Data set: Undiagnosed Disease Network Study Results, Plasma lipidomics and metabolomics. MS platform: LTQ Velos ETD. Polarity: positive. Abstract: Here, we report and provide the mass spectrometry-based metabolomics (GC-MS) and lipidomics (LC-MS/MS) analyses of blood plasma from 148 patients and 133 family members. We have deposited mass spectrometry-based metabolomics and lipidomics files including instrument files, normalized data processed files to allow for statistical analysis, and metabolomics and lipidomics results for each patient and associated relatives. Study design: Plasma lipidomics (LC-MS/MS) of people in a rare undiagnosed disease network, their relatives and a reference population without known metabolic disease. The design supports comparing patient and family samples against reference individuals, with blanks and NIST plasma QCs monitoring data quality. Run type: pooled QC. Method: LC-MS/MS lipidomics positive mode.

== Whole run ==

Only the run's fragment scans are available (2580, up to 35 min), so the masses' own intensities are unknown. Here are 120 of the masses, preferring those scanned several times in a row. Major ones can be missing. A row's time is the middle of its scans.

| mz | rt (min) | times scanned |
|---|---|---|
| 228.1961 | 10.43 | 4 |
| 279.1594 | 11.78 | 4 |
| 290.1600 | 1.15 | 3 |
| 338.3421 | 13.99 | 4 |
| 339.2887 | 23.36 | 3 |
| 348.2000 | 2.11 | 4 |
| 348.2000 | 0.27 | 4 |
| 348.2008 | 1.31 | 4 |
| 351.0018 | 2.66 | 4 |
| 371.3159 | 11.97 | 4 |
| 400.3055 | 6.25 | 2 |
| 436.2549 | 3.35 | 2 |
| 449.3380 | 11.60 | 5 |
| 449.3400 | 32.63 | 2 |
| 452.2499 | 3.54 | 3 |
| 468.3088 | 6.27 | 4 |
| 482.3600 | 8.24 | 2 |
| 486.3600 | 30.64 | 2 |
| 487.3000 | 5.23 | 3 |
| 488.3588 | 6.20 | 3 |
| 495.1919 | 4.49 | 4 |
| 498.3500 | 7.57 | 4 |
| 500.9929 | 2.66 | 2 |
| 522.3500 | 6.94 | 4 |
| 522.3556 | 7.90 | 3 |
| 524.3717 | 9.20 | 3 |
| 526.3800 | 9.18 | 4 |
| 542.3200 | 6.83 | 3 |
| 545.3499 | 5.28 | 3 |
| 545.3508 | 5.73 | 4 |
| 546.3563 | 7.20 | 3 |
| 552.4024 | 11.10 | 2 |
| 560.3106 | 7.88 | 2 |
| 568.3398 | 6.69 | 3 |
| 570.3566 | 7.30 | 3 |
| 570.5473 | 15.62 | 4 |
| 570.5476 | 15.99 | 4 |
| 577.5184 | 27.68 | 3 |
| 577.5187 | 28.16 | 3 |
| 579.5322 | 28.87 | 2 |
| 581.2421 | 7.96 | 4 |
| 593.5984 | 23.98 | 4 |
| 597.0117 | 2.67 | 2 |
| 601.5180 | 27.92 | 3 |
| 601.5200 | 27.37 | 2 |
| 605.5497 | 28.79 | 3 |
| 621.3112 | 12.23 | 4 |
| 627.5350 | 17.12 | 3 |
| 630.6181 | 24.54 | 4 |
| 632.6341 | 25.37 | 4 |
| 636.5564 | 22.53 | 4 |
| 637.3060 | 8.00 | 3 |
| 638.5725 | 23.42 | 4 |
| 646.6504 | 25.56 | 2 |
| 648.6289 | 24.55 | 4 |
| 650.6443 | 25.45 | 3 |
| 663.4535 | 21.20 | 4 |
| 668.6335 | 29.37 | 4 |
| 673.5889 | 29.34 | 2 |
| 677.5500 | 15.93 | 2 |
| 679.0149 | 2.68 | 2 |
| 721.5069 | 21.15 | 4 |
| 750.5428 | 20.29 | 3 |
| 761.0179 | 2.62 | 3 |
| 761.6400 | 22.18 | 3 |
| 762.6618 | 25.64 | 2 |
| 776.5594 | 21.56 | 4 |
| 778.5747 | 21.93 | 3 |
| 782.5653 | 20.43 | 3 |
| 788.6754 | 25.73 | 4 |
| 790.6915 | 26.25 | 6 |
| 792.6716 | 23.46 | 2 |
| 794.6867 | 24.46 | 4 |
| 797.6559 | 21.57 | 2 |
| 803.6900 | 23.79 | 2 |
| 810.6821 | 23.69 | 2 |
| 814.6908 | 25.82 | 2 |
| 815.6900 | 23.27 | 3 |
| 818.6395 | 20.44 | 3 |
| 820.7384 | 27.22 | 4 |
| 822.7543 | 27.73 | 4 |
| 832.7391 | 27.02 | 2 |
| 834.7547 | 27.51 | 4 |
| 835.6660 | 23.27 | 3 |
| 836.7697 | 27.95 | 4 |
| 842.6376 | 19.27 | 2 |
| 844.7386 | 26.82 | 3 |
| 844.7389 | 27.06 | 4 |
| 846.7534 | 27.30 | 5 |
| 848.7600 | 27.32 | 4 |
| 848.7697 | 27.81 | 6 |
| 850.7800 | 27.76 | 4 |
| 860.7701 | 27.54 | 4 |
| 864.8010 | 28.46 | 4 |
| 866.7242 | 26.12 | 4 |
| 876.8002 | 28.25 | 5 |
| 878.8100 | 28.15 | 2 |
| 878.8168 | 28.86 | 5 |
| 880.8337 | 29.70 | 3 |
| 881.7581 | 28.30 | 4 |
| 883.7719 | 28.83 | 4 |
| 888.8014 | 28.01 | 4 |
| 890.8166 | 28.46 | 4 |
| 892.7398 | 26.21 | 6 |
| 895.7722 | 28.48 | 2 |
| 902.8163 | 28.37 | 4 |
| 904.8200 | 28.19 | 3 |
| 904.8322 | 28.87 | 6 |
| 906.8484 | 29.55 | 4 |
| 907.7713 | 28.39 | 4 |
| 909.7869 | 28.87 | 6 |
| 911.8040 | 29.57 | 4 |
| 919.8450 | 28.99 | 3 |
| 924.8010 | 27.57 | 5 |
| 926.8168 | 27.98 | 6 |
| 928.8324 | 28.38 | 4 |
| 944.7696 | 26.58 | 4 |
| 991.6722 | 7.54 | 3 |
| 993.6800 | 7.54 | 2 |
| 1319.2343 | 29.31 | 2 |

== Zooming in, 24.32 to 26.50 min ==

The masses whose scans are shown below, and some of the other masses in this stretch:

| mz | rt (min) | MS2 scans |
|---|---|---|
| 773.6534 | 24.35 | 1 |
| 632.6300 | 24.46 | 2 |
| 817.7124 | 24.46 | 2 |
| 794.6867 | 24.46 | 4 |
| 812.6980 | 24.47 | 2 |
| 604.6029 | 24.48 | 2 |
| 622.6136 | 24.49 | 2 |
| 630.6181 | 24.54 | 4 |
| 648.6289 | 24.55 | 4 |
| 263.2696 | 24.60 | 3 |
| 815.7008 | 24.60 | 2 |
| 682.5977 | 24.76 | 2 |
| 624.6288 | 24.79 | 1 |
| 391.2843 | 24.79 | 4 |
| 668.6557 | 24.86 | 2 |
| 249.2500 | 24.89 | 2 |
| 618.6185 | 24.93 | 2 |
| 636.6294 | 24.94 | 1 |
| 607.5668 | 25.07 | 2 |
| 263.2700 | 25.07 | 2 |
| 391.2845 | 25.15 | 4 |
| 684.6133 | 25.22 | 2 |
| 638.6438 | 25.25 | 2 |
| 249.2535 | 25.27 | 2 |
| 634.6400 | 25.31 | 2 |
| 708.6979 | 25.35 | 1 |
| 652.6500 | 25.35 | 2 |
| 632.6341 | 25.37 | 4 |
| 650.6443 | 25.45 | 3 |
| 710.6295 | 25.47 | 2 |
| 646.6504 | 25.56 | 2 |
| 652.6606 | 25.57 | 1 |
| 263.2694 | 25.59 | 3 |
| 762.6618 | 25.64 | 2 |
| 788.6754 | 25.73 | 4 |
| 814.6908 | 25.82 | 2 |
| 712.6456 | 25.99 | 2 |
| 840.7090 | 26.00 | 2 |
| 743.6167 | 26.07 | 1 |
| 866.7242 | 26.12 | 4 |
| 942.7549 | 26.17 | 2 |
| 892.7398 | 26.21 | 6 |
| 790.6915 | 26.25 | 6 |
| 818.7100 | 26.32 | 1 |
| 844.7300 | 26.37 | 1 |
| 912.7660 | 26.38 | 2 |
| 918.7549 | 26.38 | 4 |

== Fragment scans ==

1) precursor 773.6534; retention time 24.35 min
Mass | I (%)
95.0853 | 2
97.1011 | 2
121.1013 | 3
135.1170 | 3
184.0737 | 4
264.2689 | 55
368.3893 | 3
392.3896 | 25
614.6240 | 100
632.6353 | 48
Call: Likely the lipid PE-Cer 42:1;O2 (C44H89N2O6P, [M+H]+).
Assigned peaks:
- m/z 632.6353 C42H82NO2+
- m/z 614.6240 C42H80NO+
- m/z 392.3896 C26H50NO+
- m/z 264.2689 C18H34N+
- m/z 184.0737 C5H15NO4P+

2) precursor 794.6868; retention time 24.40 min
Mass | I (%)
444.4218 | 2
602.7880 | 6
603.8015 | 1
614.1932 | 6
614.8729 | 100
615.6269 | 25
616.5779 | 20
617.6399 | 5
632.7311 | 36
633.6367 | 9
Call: Ion formula C48H92NO7+; adduct and structure open. A better scan would help confirm this. Some main peaks are unassigned, so the spectrum may be mixed.

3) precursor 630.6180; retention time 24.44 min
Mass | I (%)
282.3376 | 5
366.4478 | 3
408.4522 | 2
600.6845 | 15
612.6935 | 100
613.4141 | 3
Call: Tentative composition C42H80NO2+. A better scan would help confirm this. Some main peaks are unassigned, so the spectrum may be mixed.

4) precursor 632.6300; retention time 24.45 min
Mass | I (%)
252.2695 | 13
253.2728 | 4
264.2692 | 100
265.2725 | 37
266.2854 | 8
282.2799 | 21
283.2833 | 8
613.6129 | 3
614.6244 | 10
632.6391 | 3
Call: Likely the lipid Cer 42:1;O2 (C42H83NO3, [M+H-H2O]+).
Assigned peaks:
- m/z 632.6391 C42H82NO2+ precursor
- m/z 614.6244 C42H80NO+
- m/z 282.2799 C18H36NO+
- m/z 266.2854 C18H36N+
- m/z 264.2692 C18H34N+
- m/z 252.2695 C17H34N+

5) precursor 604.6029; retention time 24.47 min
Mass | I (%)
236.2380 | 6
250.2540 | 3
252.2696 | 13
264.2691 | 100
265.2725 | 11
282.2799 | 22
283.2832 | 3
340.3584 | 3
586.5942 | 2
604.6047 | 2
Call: Ion formula C40H78NO2+; adduct and structure open.
Assigned peaks:
- m/z 604.6047 C40H78NO2+ precursor
- m/z 282.2799 C18H36NO+
- m/z 264.2691 C18H34N+
- m/z 252.2696 C17H34N+
- m/z 236.2380 C16H30N+

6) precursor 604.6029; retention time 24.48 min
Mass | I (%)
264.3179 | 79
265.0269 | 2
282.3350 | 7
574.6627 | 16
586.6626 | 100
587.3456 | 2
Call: Tentative composition C40H78NO2+. A better scan would help confirm this. Some main peaks are unassigned, so the spectrum may be mixed.

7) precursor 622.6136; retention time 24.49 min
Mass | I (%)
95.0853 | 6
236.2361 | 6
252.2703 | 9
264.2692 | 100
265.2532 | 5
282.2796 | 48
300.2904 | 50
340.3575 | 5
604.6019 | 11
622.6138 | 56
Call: Lipid: Cer 18:1;O2/22:0 (C40H79NO3, [M+H]+). Double-bond positions are not determined.
Assigned peaks:
- m/z 622.6138 C40H80NO3+ precursor
- m/z 604.6019 C40H78NO2+
- m/z 340.3575 C22H46NO+
- m/z 300.2904 C18H38NO2+
- m/z 282.2796 C18H36NO+
- m/z 265.2532 C18H33O+
- m/z 264.2692 C18H34N+
- m/z 95.0853 C7H11+

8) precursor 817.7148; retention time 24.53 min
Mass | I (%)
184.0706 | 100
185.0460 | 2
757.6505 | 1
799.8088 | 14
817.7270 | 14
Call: Tentative composition C47H98N2O6P+. A better scan would help confirm this.

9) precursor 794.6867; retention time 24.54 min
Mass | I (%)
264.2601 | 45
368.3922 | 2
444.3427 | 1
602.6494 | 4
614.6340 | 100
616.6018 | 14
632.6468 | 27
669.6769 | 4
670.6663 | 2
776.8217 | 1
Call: Likely formula C48H93NO8 ([M+H-H2O]+, ion C48H92NO7+). Class: Sphingolipids. A better scan would help confirm this.
Assigned peaks:
- m/z 669.6769 C43H89O4+
- m/z 616.6018 C41H78NO2+

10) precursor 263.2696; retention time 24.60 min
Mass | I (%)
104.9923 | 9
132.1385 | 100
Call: Tentative composition C14H35N2O2+.
Assigned peaks:
- m/z 132.1385 C7H18NO+

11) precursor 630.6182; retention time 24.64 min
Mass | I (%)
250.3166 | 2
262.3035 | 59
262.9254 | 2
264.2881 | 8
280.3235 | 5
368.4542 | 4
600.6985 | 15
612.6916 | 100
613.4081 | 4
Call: Tentative composition C42H80NO2+. A better scan would help confirm this. Some main peaks are unassigned, so the spectrum may be mixed.

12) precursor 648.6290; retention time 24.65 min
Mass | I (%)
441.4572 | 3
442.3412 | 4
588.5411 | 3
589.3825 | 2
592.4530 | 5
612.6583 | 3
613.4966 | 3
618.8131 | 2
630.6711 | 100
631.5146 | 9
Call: Ion formula C42H82NO3+; adduct and structure open. A better scan would help confirm this.

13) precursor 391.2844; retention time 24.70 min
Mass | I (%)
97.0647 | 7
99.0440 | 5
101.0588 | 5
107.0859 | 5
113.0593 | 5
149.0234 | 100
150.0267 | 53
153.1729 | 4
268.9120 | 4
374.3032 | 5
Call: [M+H]+ of C24H38O4; a weak lead is Diisooctyl phthalate, CC(C)CCCCCOC(=O)c1ccccc1C(=O)OCCCCCC(C)C or something close to it.
Assigned peaks:
- m/z 149.0234 C8H5O3+
- m/z 113.0593 C6H9O2+
- m/z 107.0859 C8H11+
- m/z 101.0588 C5H9O2+
- m/z 99.0440 C5H7O2+
- m/z 97.0647 C6H9O+
Ranked candidates for C24H38O4 [M+H]+:
- Dioctyl Phthalate, CCCCCCCCOC(=O)c1ccccc1C(=O)OCCCCCCCC: 0.07
- Diisooctyl phthalate, CC(C)CCCCCOC(=O)c1ccccc1C(=O)OCCCCCC(C)C: 0.07
- Di-n-2-propylpentylphthalate, CCCC(CCC)COC(=O)c1ccccc1C(=O)OCC(CCC)CCC: 0.06
- something else: 0.80

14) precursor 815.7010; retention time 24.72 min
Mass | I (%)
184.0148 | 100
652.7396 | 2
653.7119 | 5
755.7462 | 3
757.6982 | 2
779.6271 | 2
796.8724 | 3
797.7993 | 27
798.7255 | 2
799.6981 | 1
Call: Tentative composition C47H96N2O6P+.

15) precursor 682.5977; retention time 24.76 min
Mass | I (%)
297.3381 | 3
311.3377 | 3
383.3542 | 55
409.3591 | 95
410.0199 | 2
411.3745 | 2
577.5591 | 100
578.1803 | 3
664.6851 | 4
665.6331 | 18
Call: Ion formula C41H80NO6+; adduct and structure open. A better scan would help confirm this.

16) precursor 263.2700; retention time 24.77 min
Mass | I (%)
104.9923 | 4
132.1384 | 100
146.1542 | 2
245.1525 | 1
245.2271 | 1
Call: Tentative composition C14H35N2O2+.
Assigned peaks:
- m/z 132.1384 C7H18NO+

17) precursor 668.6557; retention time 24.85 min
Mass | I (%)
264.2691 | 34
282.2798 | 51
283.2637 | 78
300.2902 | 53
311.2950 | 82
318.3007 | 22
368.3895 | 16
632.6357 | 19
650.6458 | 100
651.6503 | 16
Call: Likely the lipid Cer 42:0;O3 (C42H85NO4, [M+H]+).
Assigned peaks:
- m/z 650.6458 C42H84NO3+
- m/z 632.6357 C42H82NO2+
- m/z 368.3895 C24H50NO+
- m/z 318.3007 C18H40NO3+
- m/z 311.2950 C20H39O2+
- m/z 300.2902 C18H38NO2+
- m/z 283.2637 C18H35O2+
- m/z 282.2798 C18H36NO+
- m/z 264.2691 C18H34N+

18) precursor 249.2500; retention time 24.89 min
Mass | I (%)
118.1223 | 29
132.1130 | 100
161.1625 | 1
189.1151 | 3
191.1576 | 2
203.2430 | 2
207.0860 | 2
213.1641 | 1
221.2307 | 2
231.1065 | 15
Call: No confident formula. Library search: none.

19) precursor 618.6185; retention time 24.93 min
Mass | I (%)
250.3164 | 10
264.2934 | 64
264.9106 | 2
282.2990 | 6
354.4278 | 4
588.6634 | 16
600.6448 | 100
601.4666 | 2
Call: Tentative composition C41H80NO2+. A better scan would help confirm this. Some main peaks are unassigned, so the spectrum may be mixed.

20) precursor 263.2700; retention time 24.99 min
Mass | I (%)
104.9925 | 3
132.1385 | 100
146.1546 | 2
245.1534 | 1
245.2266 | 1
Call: Tentative composition C14H35N2O2+.
Assigned peaks:
- m/z 132.1385 C7H18NO+

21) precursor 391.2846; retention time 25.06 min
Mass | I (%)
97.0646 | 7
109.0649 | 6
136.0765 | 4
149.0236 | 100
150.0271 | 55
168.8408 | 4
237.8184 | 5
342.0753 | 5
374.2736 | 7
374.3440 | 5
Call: Likely formula C24H38O4 ([M+H]+, ion C24H39O4+). Class: Benzene and substituted derivatives.
Assigned peaks:
- m/z 149.0236 C8H5O3+
- m/z 109.0649 C7H9O+
- m/z 97.0646 C6H9O+
Ranked candidates for C24H38O4 [M+H]+:
- Dioctyl Phthalate, CCCCCCCCOC(=O)c1ccccc1C(=O)OCCCCCCCC: 0.05
- Diisooctyl phthalate, CC(C)CCCCCOC(=O)c1ccccc1C(=O)OCCCCCC(C)C: 0.05
- Di-n-2-propylpentylphthalate, CCCC(CCC)COC(=O)c1ccccc1C(=O)OCC(CCC)CCC: 0.04
- something else: 0.86

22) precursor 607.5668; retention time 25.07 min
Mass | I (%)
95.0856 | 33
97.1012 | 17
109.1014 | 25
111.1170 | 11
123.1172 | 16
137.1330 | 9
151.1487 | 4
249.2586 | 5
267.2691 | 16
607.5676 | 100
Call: Ion formula C39H75O4+; adduct and structure open. Class: Glycerolipids.
Assigned peaks:
- m/z 607.5676 C39H75O4+ precursor
- m/z 267.2691 C18H35O+
- m/z 249.2586 C18H33+
- m/z 151.1487 C11H19+
- m/z 137.1330 C10H17+
- m/z 123.1172 C9H15+
- m/z 111.1170 C8H15+
- m/z 109.1014 C8H13+
- m/z 97.1012 C7H13+
- m/z 95.0856 C7H11+

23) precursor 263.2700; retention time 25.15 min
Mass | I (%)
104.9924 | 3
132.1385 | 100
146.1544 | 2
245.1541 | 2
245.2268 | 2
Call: Tentative composition C14H35N2O2+.
Assigned peaks:
- m/z 132.1385 C7H18NO+

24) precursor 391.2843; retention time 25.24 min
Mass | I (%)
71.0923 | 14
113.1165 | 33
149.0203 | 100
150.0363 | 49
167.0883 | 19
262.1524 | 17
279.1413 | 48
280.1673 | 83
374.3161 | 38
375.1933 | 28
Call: Tentative composition C24H39O4+. Some main peaks are unassigned, so the spectrum may be mixed.

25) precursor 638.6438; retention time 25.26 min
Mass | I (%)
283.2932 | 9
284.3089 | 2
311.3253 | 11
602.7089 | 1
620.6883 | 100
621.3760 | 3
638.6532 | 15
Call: Ion formula C41H84NO3+; adduct and structure open. A better scan would help confirm this. Some main peaks are unassigned, so the spectrum may be mixed.

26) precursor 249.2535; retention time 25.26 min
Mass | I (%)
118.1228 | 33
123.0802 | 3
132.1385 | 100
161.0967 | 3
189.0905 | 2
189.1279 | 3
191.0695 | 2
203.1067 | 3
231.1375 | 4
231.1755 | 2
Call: Small ions: 132.1385 C7H18NO+, 118.1228 C6H16NO+. No confident formula. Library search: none.

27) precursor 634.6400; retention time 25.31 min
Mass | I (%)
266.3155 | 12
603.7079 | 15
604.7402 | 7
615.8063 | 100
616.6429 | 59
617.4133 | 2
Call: Ion formula C42H82NO2+; adduct and structure open. What was isolated is the M+2 isotope of that ion.

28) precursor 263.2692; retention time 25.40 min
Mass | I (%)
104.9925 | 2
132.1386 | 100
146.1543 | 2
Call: Tentative composition C14H35N2O2+.
Assigned peaks:
- m/z 132.1386 C7H18NO+

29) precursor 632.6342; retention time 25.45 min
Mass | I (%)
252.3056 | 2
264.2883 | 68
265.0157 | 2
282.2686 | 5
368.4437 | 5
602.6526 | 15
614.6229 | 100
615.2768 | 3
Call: Likely the lipid Cer 42:1;O2 (C42H83NO3, [M+H-H2O]+). A better scan would help confirm this.
Assigned peaks:
- m/z 614.6229 C42H80NO+

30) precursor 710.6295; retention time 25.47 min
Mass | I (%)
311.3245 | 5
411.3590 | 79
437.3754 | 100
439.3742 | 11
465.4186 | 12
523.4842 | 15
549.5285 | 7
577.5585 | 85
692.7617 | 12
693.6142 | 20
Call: Ion formula C43H84NO6+; adduct and structure open. A better scan would help confirm this.

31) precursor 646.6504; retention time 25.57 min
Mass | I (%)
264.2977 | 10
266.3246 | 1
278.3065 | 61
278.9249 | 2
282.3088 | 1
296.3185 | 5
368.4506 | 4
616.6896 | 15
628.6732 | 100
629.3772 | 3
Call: Tentative composition C43H84NO2+. A better scan would help confirm this. Some main peaks are unassigned, so the spectrum may be mixed.

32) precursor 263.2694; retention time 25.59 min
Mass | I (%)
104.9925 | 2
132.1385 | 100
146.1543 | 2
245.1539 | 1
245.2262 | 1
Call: Tentative composition C14H35N2O2+.
Assigned peaks:
- m/z 132.1385 C7H18NO+

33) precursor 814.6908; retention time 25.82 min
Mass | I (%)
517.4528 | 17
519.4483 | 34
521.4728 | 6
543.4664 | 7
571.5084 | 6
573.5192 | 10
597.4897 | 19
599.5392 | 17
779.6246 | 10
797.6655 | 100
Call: Ion formula C51H92NO6+; adduct and structure open.
Assigned peaks:
- m/z 797.6655 C51H89O6+
- m/z 599.5392 C40H71O3+
- m/z 597.4897 C39H65O4+
- m/z 571.5084 C38H67O3+
- m/z 521.4728 C37H61O+

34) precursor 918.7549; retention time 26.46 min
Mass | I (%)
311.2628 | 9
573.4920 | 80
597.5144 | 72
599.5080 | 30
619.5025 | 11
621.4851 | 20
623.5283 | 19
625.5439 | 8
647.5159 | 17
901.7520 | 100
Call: Ion formula C59H100NO6+; adduct and structure open. Class: Glycerolipids.
Assigned peaks:
- m/z 901.7520 C59H99NO5+•
- m/z 623.5283 C41H69NO3+•
- m/z 621.4851 C41H65O4+
- m/z 599.5080 C42H65NO+•
- m/z 597.5144 C39H67NO3+•
- m/z 573.4920 C40H63NO+•

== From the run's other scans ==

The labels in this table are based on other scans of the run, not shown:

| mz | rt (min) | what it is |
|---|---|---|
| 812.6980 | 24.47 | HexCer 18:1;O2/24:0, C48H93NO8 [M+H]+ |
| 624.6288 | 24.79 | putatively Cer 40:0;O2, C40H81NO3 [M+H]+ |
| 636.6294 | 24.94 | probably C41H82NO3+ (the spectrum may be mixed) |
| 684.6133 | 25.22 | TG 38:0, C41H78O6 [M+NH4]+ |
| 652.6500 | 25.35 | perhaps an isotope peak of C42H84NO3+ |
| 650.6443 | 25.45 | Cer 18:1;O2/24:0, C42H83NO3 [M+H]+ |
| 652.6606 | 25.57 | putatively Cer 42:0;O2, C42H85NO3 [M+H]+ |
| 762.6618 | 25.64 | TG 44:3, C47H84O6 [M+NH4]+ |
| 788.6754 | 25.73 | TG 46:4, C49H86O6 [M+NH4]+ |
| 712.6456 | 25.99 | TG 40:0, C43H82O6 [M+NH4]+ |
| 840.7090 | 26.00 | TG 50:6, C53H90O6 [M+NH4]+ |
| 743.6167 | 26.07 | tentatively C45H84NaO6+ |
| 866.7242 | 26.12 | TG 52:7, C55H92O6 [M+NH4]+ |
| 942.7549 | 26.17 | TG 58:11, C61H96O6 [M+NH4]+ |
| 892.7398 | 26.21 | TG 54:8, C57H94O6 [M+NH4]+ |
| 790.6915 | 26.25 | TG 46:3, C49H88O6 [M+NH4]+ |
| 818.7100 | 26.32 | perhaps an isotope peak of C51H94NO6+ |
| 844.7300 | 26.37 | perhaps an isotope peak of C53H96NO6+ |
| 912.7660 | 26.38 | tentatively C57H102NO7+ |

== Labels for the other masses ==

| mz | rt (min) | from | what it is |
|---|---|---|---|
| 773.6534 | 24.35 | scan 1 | likely PE-Cer 42:1;O2, C44H89N2O6P [M+H]+ |
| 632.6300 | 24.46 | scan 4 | likely Cer 42:1;O2, C42H83NO3 [M+H-H2O]+ |
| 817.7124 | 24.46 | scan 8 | tentatively C47H98N2O6P+ |
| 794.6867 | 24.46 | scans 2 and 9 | probably C48H93NO8 [M+H-H2O]+ |
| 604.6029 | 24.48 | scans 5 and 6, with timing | probably [M+H-H2O]+ of the molecule that gives 622.6136 (Cer 18:1;O2/22:0) |
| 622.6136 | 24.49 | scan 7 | Cer 18:1;O2/22:0, C40H79NO3 [M+H]+ |
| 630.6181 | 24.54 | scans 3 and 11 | tentatively C42H80NO2+ (the spectrum may be mixed) |
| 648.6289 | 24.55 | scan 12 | probably C42H82NO3+ |
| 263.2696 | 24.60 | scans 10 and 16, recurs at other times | tentatively C14H35N2O2+ (perhaps background, or a peak's tail) |
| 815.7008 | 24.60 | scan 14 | tentatively C47H96N2O6P+ |
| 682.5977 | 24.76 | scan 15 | probably C41H80NO6+ |
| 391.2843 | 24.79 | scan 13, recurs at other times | tentatively Diisooctyl phthalate or an isomer, C24H38O4 [M+H]+, usually a lab contaminant (perhaps background, or a peak's tail) |
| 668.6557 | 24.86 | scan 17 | likely Cer 42:0;O3, C42H85NO4 [M+H]+ |
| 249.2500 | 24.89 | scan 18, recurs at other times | unknown (perhaps background, or a peak's tail) |
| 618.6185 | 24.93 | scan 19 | tentatively C41H80NO2+ (the spectrum may be mixed) |
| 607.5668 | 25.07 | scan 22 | C39H75O4+ |
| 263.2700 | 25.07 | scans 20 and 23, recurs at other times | tentatively C14H35N2O2+ (perhaps background, or a peak's tail) |
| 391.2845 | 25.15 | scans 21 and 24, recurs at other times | probably C24H38O4 [M+H]+ (perhaps background, or a peak's tail) |
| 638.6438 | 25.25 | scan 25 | probably C41H84NO3+ (the spectrum may be mixed) |
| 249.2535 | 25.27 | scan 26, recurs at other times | unknown (perhaps background, or a peak's tail) |
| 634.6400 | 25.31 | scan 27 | perhaps an isotope peak of C42H82NO2+ |
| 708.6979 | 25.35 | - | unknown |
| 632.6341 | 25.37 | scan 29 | likely Cer 42:1;O2, C42H83NO3 [M+H-H2O]+ |
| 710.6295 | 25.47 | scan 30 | probably C43H84NO6+ |
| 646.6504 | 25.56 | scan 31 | tentatively C43H84NO2+ (the spectrum may be mixed) |
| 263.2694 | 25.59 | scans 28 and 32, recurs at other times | tentatively C14H35N2O2+ (perhaps background, or a peak's tail) |
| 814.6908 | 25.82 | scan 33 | C51H92NO6+ |
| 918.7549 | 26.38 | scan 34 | C59H100NO6+ |

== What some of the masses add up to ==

- At 24.49 min, 2 masses probably come from one molecule, Cer 18:1;O2/22:0 (C40H79NO3): 622.6136 [M+H]+ and 604.6029 [M+H-H2O]+.